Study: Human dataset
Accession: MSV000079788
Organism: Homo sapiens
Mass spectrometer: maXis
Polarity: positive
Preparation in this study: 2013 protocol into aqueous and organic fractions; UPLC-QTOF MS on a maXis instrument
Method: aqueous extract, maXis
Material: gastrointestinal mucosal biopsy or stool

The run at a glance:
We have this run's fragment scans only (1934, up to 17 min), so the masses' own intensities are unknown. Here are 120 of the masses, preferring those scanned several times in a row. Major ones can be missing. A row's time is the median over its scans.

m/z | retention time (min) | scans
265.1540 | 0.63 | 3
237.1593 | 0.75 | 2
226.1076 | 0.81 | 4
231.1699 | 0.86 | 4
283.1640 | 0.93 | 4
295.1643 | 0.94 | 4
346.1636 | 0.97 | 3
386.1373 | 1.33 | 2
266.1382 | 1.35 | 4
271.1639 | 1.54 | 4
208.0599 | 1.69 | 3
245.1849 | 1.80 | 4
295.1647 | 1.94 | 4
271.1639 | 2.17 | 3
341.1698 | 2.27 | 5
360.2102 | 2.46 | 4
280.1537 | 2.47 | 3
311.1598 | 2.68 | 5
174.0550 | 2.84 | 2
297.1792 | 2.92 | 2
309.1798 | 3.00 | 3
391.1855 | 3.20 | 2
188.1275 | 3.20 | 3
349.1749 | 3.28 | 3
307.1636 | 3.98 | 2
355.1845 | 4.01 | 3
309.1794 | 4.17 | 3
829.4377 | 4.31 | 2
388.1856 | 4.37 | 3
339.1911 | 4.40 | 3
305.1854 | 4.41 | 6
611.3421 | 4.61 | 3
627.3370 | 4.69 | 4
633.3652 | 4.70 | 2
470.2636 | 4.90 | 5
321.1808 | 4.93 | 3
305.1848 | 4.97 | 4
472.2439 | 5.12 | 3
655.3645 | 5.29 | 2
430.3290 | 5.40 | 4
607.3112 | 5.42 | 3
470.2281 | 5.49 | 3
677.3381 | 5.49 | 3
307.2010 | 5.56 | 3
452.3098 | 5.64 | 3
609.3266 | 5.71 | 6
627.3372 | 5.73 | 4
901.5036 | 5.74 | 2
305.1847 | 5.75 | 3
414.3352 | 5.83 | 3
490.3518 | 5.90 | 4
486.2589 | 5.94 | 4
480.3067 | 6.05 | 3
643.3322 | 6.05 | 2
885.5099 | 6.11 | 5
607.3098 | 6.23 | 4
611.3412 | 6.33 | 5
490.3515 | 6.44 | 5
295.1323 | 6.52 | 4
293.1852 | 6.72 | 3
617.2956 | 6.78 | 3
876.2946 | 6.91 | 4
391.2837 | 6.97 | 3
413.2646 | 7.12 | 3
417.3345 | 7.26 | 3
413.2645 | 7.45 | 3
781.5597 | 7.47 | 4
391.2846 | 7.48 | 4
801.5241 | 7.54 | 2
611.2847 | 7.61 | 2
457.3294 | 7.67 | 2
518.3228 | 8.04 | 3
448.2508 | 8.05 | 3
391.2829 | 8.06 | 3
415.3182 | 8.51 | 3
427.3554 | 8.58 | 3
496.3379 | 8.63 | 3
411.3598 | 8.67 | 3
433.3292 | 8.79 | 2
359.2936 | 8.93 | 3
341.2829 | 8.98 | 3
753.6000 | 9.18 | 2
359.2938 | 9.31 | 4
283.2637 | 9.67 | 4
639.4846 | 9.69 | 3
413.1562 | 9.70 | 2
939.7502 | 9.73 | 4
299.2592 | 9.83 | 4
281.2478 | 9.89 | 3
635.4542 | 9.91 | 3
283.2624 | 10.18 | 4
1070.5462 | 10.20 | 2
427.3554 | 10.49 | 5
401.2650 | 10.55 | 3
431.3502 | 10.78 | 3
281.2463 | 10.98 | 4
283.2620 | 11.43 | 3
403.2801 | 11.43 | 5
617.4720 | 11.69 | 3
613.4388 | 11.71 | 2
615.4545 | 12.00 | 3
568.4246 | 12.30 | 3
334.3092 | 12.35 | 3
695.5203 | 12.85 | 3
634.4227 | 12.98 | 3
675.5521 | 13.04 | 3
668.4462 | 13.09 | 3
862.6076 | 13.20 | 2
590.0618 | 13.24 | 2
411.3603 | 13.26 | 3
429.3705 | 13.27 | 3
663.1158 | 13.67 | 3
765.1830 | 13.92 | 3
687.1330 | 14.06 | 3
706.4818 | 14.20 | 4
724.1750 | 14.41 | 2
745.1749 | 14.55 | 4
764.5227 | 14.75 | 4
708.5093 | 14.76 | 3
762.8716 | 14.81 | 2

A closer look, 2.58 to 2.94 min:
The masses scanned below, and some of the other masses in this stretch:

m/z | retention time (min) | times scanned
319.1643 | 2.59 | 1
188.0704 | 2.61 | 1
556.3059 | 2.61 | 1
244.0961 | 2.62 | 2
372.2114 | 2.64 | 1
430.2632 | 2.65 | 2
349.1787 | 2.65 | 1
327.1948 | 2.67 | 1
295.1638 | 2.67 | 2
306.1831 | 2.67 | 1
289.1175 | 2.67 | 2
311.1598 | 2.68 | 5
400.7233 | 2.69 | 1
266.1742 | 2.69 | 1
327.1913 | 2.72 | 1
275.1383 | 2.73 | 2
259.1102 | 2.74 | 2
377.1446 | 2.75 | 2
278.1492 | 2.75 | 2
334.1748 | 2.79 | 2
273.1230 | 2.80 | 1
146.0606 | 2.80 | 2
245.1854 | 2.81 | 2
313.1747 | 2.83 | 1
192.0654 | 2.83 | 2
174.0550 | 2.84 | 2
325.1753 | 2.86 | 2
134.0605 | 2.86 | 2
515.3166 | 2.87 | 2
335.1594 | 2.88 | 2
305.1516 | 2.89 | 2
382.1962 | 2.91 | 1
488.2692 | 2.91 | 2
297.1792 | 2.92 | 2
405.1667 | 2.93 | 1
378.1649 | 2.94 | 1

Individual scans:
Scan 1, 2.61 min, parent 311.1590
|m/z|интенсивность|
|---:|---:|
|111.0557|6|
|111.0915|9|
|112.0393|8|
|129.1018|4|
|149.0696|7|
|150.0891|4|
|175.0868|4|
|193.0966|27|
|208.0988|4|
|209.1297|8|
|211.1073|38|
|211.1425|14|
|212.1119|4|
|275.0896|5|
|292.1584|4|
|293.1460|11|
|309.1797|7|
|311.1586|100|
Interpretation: Likely formula C15H22N2O5 ([M+H]+, ion C15H23N2O5+).
Peak formulas, by exact mass: 311.1586: C15H23N2O5+ precursor; 211.1073: C10H15N2O3+; 193.0966: C10H13N2O2+; 175.0868: C10H11N2O+; 129.1018: C6H13N2O+; 112.0393: C5H6NO2+; 111.0915: C6H11N2+; 111.0557: C5H7N2O+

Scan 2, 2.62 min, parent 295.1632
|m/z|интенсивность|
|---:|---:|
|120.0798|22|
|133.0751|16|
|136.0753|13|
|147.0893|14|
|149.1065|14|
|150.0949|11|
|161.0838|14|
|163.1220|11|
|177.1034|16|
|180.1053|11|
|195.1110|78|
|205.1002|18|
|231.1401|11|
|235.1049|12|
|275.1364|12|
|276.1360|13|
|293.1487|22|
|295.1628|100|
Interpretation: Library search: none. No formula scored well. Losses from the precursor: C5H8O4 to 163.1220, C6H10O4 to 149.1065. Low-mass fragments fit 149.1065 C9H13N2+, 133.0751 C8H9N2+.

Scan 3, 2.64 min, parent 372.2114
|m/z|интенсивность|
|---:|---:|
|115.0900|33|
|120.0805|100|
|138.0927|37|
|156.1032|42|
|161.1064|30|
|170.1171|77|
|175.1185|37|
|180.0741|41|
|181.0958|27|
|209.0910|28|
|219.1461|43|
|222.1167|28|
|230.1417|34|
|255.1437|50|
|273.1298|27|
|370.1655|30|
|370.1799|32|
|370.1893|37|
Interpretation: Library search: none. No formula scored well. Low-mass fragments fit 161.1064 C10H13N2+, 120.0805 C8H10N+. Often a marker: 120.0805 (phenylalanine immonium); isomers are possible.

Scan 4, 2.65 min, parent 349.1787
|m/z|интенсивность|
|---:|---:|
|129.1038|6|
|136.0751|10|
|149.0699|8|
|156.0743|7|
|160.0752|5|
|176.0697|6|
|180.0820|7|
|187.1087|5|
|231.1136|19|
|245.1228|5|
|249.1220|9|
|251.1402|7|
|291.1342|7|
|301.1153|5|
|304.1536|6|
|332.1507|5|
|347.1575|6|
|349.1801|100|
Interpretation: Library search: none. Ranked ion formulas (unconfirmed): C15H29N2O5S+ 0.26.

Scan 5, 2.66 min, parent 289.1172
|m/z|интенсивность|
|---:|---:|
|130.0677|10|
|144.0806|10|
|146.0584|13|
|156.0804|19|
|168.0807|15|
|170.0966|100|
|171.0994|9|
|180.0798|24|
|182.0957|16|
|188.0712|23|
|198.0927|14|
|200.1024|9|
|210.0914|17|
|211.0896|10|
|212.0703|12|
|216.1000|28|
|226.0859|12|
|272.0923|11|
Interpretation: Likely formula C15H16N2O4 ([M+H]+, ion C15H17N2O4+).
Peak formulas, by exact mass: 272.0923: C15H14NO4+ loss of NH3; 226.0859: C14H12NO2+ loss of CH5NO2; 212.0703: C13H10NO2+ loss of C2H7NO2; 210.0914: C14H12NO+ loss of CH5NO3; 188.0712: C11H10NO2+; 182.0957: C13H12N+; 180.0798: C13H10N+; 170.0966: C12H12N+; 168.0807: C12H10N+; 156.0804: C11H10N+; 144.0806: C10H10N+
Possible structures for C15H16N2O4 [M+H]+ (probability): 0.49 O=C(O)CCC1NC(C(=O)O)Cc2c1[nH]c1ccccc21; 0.09 O=C(O)CCC1(C(=O)O)NCCc2c1[nH]c1ccccc21; 0.42 not listed

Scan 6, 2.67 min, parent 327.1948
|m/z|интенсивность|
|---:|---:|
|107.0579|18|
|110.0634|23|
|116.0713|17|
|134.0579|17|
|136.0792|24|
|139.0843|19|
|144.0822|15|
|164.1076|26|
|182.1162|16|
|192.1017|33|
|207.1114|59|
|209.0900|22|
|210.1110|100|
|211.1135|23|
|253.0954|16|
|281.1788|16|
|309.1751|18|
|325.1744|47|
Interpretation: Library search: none. No formula scored well. Low-mass fragments fit 164.1076 C10H14NO+, 116.0713 C5H10NO2+.

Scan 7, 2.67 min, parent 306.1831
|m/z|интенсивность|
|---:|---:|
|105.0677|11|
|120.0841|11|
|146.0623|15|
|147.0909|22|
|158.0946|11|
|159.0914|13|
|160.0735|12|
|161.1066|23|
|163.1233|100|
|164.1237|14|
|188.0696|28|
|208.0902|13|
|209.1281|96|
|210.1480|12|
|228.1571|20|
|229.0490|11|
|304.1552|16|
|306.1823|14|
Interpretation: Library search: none. Ranked ion formulas (unconfirmed): C13H28N3O3S+ 0.14. Low-mass fragments fit 163.1233 C10H15N2+.

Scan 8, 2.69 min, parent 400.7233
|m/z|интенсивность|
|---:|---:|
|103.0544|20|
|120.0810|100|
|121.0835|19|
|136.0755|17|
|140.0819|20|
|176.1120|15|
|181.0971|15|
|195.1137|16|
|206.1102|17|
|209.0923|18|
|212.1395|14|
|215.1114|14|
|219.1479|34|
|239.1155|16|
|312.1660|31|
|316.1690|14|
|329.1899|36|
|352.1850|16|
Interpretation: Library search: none. No formula scored well. Low-mass fragments fit 120.0810 C8H10N+, 103.0544 C8H7+. Often a marker: 120.0810 (phenylalanine immonium); isomers are possible.

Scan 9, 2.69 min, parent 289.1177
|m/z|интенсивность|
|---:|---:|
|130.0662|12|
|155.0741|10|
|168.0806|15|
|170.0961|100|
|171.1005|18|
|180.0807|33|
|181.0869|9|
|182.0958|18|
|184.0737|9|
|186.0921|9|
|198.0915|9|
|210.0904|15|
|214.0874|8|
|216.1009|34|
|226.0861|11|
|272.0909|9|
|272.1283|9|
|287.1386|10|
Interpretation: Likely formula C15H16N2O4 ([M+H]+, ion C15H17N2O4+).
Peak formulas, by exact mass: 272.0909: C15H14NO4+ loss of NH3; 226.0861: C14H12NO2+ loss of CH5NO2; 216.1009: C13H14NO2+ loss of C2H3NO2; 210.0904: C14H12NO+ loss of CH5NO3; 198.0915: C13H12NO+ loss of C2H5NO3; 186.0921: C12H12NO+; 182.0958: C13H12N+; 180.0807: C13H10N+; 170.0961: C12H12N+; 168.0806: C12H10N+
Possible structures for C15H16N2O4 [M+H]+ (probability): 0.49 O=C(O)CCC1NC(C(=O)O)Cc2c1[nH]c1ccccc21; 0.09 O=C(O)CCC1(C(=O)O)NCCc2c1[nH]c1ccccc21; 0.42 not listed

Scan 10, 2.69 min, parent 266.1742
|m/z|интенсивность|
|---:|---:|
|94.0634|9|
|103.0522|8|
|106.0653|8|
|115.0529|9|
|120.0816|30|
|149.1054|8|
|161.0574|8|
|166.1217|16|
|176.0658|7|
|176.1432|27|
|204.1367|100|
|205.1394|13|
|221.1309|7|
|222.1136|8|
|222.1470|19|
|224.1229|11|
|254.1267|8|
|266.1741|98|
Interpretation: Likely formula C15H23NO3 ([M+H]+, ion C15H24NO3+).

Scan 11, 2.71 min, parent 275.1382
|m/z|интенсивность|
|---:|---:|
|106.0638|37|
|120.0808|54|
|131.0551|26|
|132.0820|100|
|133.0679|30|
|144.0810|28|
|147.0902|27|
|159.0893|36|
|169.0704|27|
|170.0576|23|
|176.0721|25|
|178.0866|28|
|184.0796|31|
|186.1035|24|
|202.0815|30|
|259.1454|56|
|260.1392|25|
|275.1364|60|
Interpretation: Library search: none. No formula scored well. Low-mass fragments fit 144.0810 C10H10N+, 120.0808 C8H10N+. Often a marker: 120.0808 (phenylalanine immonium); isomers are possible.

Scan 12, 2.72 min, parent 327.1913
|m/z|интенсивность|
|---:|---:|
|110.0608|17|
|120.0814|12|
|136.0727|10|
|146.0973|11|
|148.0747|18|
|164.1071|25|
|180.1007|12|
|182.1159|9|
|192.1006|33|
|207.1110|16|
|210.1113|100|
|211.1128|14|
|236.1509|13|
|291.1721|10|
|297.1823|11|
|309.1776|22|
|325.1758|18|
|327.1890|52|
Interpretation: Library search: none. No formula scored well. Losses from the precursor: CH2O to 297.1823. Low-mass fragments fit 164.1071 C10H14NO+, 120.0814 C8H10N+, 110.0608 C6H8NO+.

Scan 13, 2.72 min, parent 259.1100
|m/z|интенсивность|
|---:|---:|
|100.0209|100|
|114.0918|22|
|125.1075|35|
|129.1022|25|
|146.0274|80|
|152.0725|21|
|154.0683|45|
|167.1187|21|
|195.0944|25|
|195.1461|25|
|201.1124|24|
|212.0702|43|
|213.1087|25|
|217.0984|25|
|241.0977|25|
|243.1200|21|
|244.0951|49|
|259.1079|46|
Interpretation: Best ion formula, uncertain: C11H19N2O3S+.

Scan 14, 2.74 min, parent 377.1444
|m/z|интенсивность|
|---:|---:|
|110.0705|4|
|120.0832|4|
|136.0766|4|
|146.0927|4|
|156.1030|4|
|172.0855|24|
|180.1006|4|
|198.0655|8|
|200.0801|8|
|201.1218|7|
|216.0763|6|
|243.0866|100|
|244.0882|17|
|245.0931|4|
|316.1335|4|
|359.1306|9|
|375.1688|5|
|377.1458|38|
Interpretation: Best structure, with high confidence: Riboflavin, Cc1cc2nc3c(=O)[nH]c(=O)nc-3n(CC(O)C(O)C(O)CO)c2cc1C (C17H20N4O6, [M+H]+). Class: Pteridines and derivatives.
Peak formulas, by exact mass: 377.1458: C17H21N4O6+ precursor; 216.0763: C11H10N3O2+; 198.0655: C11H8N3O+
Possible structures for C17H20N4O6 [M+H]+ (probability): 0.90 Riboflavin, Cc1cc2nc3c(=O)[nH]c(=O)nc-3n(CC(O)C(O)C(O)CO)c2cc1C; 0.10 not listed

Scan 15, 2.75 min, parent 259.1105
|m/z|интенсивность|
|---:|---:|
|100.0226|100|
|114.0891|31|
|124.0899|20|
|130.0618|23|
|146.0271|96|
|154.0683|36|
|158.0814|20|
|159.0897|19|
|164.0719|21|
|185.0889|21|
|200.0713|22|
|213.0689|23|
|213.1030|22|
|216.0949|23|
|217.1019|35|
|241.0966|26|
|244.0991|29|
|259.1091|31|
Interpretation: Best ion formula, uncertain: C11H19N2O3S+. A better scan would help confirm this.

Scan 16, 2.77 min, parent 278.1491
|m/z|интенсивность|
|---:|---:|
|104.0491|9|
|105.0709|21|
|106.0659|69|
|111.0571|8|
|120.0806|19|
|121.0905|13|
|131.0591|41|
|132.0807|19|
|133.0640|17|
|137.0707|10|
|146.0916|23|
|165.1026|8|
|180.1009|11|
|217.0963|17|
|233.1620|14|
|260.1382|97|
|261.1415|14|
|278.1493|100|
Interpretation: Best ion formula, uncertain: C14H20N3O3+.
Peak formulas, by exact mass: 278.1493: C14H20N3O3+ precursor; 260.1382: C14H18N3O2+ loss of H2O; 217.0963: C12H13N2O2+ loss of C2H7NO; 180.1009: C10H14NO2+ loss of C4H6N2O; 165.1026: C9H13N2O+; 146.0916: C5H12N3O2+; 137.0707: C7H9N2O+; 133.0640: C9H9O+; 132.0807: C9H10N+; 120.0806: C8H10N+; 106.0659: C7H8N+; 104.0491: C7H6N+

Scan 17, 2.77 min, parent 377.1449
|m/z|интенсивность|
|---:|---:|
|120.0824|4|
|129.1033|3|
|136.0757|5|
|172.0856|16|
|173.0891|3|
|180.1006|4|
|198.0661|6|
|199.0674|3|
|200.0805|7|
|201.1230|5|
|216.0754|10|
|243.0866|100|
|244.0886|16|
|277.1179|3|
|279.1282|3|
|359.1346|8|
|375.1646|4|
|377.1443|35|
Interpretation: C17H20N4O6, [M+H]+: Riboflavin or an isomer (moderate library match). C(O)C(O)C(O)C(O)Cn1c2nc(=O)[nH]c(=O)c-2nc2cc(C)c(C)cc21. (Organoheterocyclic compounds > Pteridines and derivatives).
Peak formulas, by exact mass: 377.1443: C17H21N4O6+ precursor; 359.1346: C17H19N4O5+ loss of H2O; 198.0661: C11H8N3O+

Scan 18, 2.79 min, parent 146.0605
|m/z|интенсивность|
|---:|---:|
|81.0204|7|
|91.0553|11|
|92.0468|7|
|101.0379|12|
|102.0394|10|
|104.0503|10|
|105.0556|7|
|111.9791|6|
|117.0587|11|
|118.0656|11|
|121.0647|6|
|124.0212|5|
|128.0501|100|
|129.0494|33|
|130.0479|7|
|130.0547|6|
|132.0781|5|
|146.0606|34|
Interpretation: Composition C9H8NO+; not identified further. A better scan would help confirm this.
Peak formulas, by exact mass: 146.0606: C9H8NO+ precursor; 128.0501: C9H6N+ loss of H2O; 118.0656: C8H8N+ loss of CO; 104.0503: C7H6N+ loss of C2H2O; 101.0379: C8H5+ loss of CH3NO

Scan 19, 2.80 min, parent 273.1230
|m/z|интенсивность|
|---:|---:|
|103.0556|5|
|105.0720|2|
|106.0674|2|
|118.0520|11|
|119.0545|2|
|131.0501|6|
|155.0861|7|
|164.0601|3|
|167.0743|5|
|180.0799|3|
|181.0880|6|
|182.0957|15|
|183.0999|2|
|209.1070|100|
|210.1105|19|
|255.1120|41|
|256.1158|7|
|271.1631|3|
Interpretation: Likely formula C15H16N2O3 ([M+H]+, ion C15H17N2O3+). Class: Carboxylic acids and derivatives.
Peak formulas, by exact mass: 255.1120: C15H15N2O2+ loss of H2O; 209.1070: C14H13N2+ loss of CH2O2 + H2O; 182.0957: C13H12N+ loss of C2H5NO3; 155.0861: C12H11+; 118.0520: C7H6N2+•

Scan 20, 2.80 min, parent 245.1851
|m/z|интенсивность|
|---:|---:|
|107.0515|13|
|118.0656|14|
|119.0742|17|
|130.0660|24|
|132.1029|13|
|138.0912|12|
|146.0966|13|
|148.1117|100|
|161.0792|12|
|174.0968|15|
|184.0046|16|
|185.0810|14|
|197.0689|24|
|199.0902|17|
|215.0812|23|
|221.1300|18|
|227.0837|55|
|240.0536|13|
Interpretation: Best ion formula, uncertain: C12H25N2O3+. Some main peaks are unassigned, so the spectrum may be mixed.

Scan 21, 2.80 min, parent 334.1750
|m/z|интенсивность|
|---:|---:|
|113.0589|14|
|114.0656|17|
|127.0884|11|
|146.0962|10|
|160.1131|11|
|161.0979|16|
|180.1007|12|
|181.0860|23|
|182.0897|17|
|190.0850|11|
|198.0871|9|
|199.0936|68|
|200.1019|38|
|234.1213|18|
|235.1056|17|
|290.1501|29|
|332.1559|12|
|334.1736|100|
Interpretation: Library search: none. No formula scored well. Low-mass fragments fit 146.0962 C10H12N+, 114.0656 C4H8N3O+.

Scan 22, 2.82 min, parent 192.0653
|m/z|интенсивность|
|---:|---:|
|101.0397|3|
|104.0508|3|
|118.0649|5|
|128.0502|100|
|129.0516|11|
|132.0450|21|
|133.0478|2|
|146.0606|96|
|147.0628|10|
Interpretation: Level 2: (2-oxo-2,3-dihydro-1H-indol-3-yl)acetic acid | C10H9NO3 | [M+H]+ | O=C(O)CC1C(O)=Nc2ccccc21 Alternative with the same formula: 2-oxo-1,2,3,4-tetrahydroquinoline-4-carboxylic acid (O=C1CC(C(=O)O)c2ccccc2N1). Compound class: Organoheterocyclic compounds > Indoles and derivatives.
Peak formulas, by exact mass: 146.0606: C9H8NO+ loss of CH2O2; 132.0450: C8H6NO+ loss of C2H4O2; 128.0502: C9H6N+ loss of CH2O2 + H2O; 118.0649: C8H8N+ loss of C2H2O3

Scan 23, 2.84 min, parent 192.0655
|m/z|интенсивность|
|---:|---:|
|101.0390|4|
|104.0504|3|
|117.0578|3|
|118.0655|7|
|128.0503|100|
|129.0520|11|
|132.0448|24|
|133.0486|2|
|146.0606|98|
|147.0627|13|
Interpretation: [M+H]+ of (2-oxo-2,3-dihydro-1H-indol-3-yl)acetic acid (C10H9NO3); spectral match. O=C(O)CC1C(O)=Nc2ccccc21. Belongs to Indoles and derivatives.
Peak formulas, by exact mass: 146.0606: C9H8NO+ loss of CH2O2; 132.0448: C8H6NO+ (*C1C(O)=Nc2ccccc21); 128.0503: C9H6N+ loss of CH2O2 + H2O; 118.0655: C8H8N+ loss of C2H2O3; 104.0504: C7H6N+ loss of C3H4O3; 101.0390: C8H5+ loss of C2H5NO3

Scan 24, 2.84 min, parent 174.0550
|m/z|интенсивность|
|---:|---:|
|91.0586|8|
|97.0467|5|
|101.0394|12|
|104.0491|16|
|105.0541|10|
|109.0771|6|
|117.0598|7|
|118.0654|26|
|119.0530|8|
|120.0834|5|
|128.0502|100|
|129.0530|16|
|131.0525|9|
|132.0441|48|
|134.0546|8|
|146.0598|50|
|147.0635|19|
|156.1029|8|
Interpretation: Comes out with scan 22, and the two masses fit one molecule, C10H9NO3, as [M+H]+ there and [M+H-H2O]+ here. That would make the ion C10H8NO2+.
Peak formulas, by exact mass: 146.0598: C9H8NO+ loss of CO; 132.0441: C8H6NO+ loss of C2H2O; 128.0502: C9H6N+ loss of CH2O2; 118.0654: C8H8N+ loss of C2O2; 104.0491: C7H6N+ loss of C3H2O2; 101.0394: C8H5+ loss of C2H3NO2

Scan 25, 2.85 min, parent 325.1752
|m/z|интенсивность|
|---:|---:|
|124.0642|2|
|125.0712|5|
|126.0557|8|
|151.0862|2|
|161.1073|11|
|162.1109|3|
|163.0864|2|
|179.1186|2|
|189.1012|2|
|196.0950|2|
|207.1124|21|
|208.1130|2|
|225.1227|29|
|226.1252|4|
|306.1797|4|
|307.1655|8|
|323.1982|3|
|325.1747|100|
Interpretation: Ion C16H25N2O5+; neutral C16H24N2O5, RDBE 6; structure open.
Peak formulas, by exact mass: 325.1747: C16H25N2O5+ precursor; 307.1655: C16H23N2O4+ loss of H2O; 225.1227: C11H17N2O3+; 207.1124: C11H15N2O2+; 189.1012: C11H13N2O+; 179.1186: C10H15N2O+; 163.0864: C9H11N2O+; 161.1073: C10H13N2+; 151.0862: C8H11N2O+; 126.0557: C6H8NO2+; 125.0712: C6H9N2O+

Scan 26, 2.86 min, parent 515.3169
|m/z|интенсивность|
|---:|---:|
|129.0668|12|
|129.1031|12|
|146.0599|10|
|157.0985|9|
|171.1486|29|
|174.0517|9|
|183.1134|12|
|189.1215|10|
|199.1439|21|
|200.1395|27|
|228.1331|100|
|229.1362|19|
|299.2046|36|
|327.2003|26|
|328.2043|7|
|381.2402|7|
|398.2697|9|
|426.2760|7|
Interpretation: Best ion formula, uncertain: C23H43N6O7+.
Peak formulas, by exact mass: 299.2046: C9H27N6O5+; 200.1395: C9H18N3O2+; 199.1439: C10H19N2O2+; 183.1134: C9H15N2O2+; 174.0517: C5H8N3O4+; 171.1486: C9H19N2O+; 146.0599: C9H8NO+; 129.1031: C6H13N2O+; 129.0668: C5H9N2O2+
Possible structures for C23H42N6O7 [M+H]+ (probability): 0.05 CC(C)CC(NC(=O)C(N)CC(N)=O)C(=O)NC(C(=O)NC(C(=O)NC(C)C(=O)O)C(C)C)C(C)C (in silico); 0.05 CC(C)CC(NC(=O)C(N)CC(N)=O)C(=O)NC(C(=O)NC(C)C(=O)NC(C(=O)O)C(C)C)C(C)C; 0.90 not listed

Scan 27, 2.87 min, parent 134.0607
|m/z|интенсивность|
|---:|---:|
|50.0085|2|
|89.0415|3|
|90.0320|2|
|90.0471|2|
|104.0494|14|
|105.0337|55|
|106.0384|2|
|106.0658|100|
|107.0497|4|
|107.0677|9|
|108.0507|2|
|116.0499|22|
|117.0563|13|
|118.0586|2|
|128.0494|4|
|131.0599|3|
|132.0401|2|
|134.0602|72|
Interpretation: Likely formula C8H7NO ([M+H]+, ion C8H8NO+).
Peak formulas, by exact mass: 134.0602: C8H8NO+ precursor; 117.0563: C8H7N+•; 116.0499: C8H6N+ loss of H2O; 107.0497: C7H7O+ loss of HCN; 106.0658: C7H8N+ loss of CO; 105.0337: C7H5O+ loss of CH3N; 104.0494: C7H6N+ loss of CH2O
Possible structures for C8H7NO [M+H]+ (probability): 0.22 2-Oxindole, O=C1Cc2ccccc2N1; 0.06 5-hydroxyindole, Oc1ccc2[nH]ccc2c1; 0.04 2H-1,2-benzoxazine, C1=Cc2ccccc2ON1; 0.03 4-Hydroxyindole, Oc1cccc2[nH]ccc12; 0.65 not listed

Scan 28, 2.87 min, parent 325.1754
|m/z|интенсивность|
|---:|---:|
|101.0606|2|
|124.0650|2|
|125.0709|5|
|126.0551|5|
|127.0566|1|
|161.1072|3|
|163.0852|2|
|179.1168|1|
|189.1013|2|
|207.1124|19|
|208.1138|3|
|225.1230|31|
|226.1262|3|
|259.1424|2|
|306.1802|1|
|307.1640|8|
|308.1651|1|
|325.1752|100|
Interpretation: Likely formula C16H24N2O5 ([M+H]+, ion C16H25N2O5+). A better scan would help confirm this.
Peak formulas, by exact mass: 325.1752: C16H25N2O5+ precursor; 307.1640: C16H23N2O4+ loss of H2O; 225.1230: C11H17N2O3+; 207.1124: C11H15N2O2+; 189.1013: C11H13N2O+; 161.1072: C10H13N2+; 126.0551: C6H8NO2+; 125.0709: C6H9N2O+; 101.0606: C5H9O2+

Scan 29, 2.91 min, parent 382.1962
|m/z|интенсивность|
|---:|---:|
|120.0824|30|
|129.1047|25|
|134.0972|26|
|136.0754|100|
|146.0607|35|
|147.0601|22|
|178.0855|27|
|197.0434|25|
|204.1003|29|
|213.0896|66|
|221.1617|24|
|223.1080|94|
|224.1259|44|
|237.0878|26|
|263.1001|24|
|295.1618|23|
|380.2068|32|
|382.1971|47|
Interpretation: Best ion formula, uncertain: C18H28N3O6+.
Peak formulas, by exact mass: 382.1971: C18H28N3O6+ precursor; 237.0878: C11H13N2O4+; 223.1080: C11H15N2O3+; 178.0855: C10H12NO2+; 146.0607: C9H8NO+; 136.0754: C8H10NO+; 134.0972: C9H12N+
Possible structures for C18H27N3O6 [M+H]+ (probability): 0.19 Tyr-Ser-Leu, CC(C)CC(NC(=O)C(CO)NC(=O)C(N)Cc1ccc(O)cc1)C(=O)O; 0.07 Ser-Tyr-Leu, CC(C)CC(NC(=O)C(Cc1ccc(O)cc1)NC(=O)C(N)CO)C(=O)O; 0.05 Ser-Tyr-Ile, CCC(C)C(NC(=O)C(Cc1ccc(O)cc1)NC(=O)C(N)CO)C(=O)O; 0.69 not listed

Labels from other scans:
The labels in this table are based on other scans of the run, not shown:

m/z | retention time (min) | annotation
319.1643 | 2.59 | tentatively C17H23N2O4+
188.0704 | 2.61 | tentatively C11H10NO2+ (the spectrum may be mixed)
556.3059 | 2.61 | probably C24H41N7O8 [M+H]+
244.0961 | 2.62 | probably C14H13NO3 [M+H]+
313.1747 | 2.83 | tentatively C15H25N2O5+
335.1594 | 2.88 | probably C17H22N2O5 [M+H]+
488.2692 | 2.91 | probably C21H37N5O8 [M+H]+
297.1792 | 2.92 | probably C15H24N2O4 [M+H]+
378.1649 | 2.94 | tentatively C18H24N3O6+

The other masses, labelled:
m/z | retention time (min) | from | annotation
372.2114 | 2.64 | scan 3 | not assigned
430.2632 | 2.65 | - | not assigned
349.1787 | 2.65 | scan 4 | not assigned
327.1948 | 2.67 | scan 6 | not assigned
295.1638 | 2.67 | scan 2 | not assigned
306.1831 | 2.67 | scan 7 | not assigned
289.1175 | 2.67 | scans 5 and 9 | probably C15H16N2O4 [M+H]+
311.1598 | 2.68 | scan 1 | probably C15H22N2O5 [M+H]+
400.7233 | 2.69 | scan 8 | not assigned
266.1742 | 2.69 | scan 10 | probably C15H23NO3 [M+H]+
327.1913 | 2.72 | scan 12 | not assigned
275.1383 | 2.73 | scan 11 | not assigned
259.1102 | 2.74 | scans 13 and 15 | tentatively C11H19N2O3S+
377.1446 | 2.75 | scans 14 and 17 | Riboflavin, C17H20N4O6 [M+H]+
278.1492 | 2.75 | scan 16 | tentatively C14H20N3O3+
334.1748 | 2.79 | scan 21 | not assigned
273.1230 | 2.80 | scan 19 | probably C15H16N2O3 [M+H]+
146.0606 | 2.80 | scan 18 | probably C9H8NO+
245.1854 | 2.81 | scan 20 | tentatively C12H25N2O3+ (the spectrum may be mixed)
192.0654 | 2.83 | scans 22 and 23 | putatively (2-oxo-2,3-dihydro-1H-indol-3-yl)acetic acid or an isomer, C10H9NO3 [M+H]+
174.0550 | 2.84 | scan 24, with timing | probably [M+H-H2O]+ of the molecule that gives 192.0654 (putatively (2-oxo-2,3-dihydro-1H-indol-3-yl)acetic acid or an isomer)
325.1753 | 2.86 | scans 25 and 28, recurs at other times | probably C16H24N2O5 [M+H]+ (perhaps background, or a peak's tail)
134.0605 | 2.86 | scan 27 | probably C8H7NO [M+H]+
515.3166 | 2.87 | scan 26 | tentatively C23H43N6O7+
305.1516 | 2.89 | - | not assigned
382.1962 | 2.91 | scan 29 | tentatively C18H28N3O6+
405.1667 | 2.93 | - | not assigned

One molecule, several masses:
- At 2.83 min, 2 masses probably come from one molecule, putatively (2-oxo-2,3-dihydro-1H-indol-3-yl)acetic acid or an isomer (C10H9NO3): 192.0654 [M+H]+ and 174.0550 [M+H-H2O]+.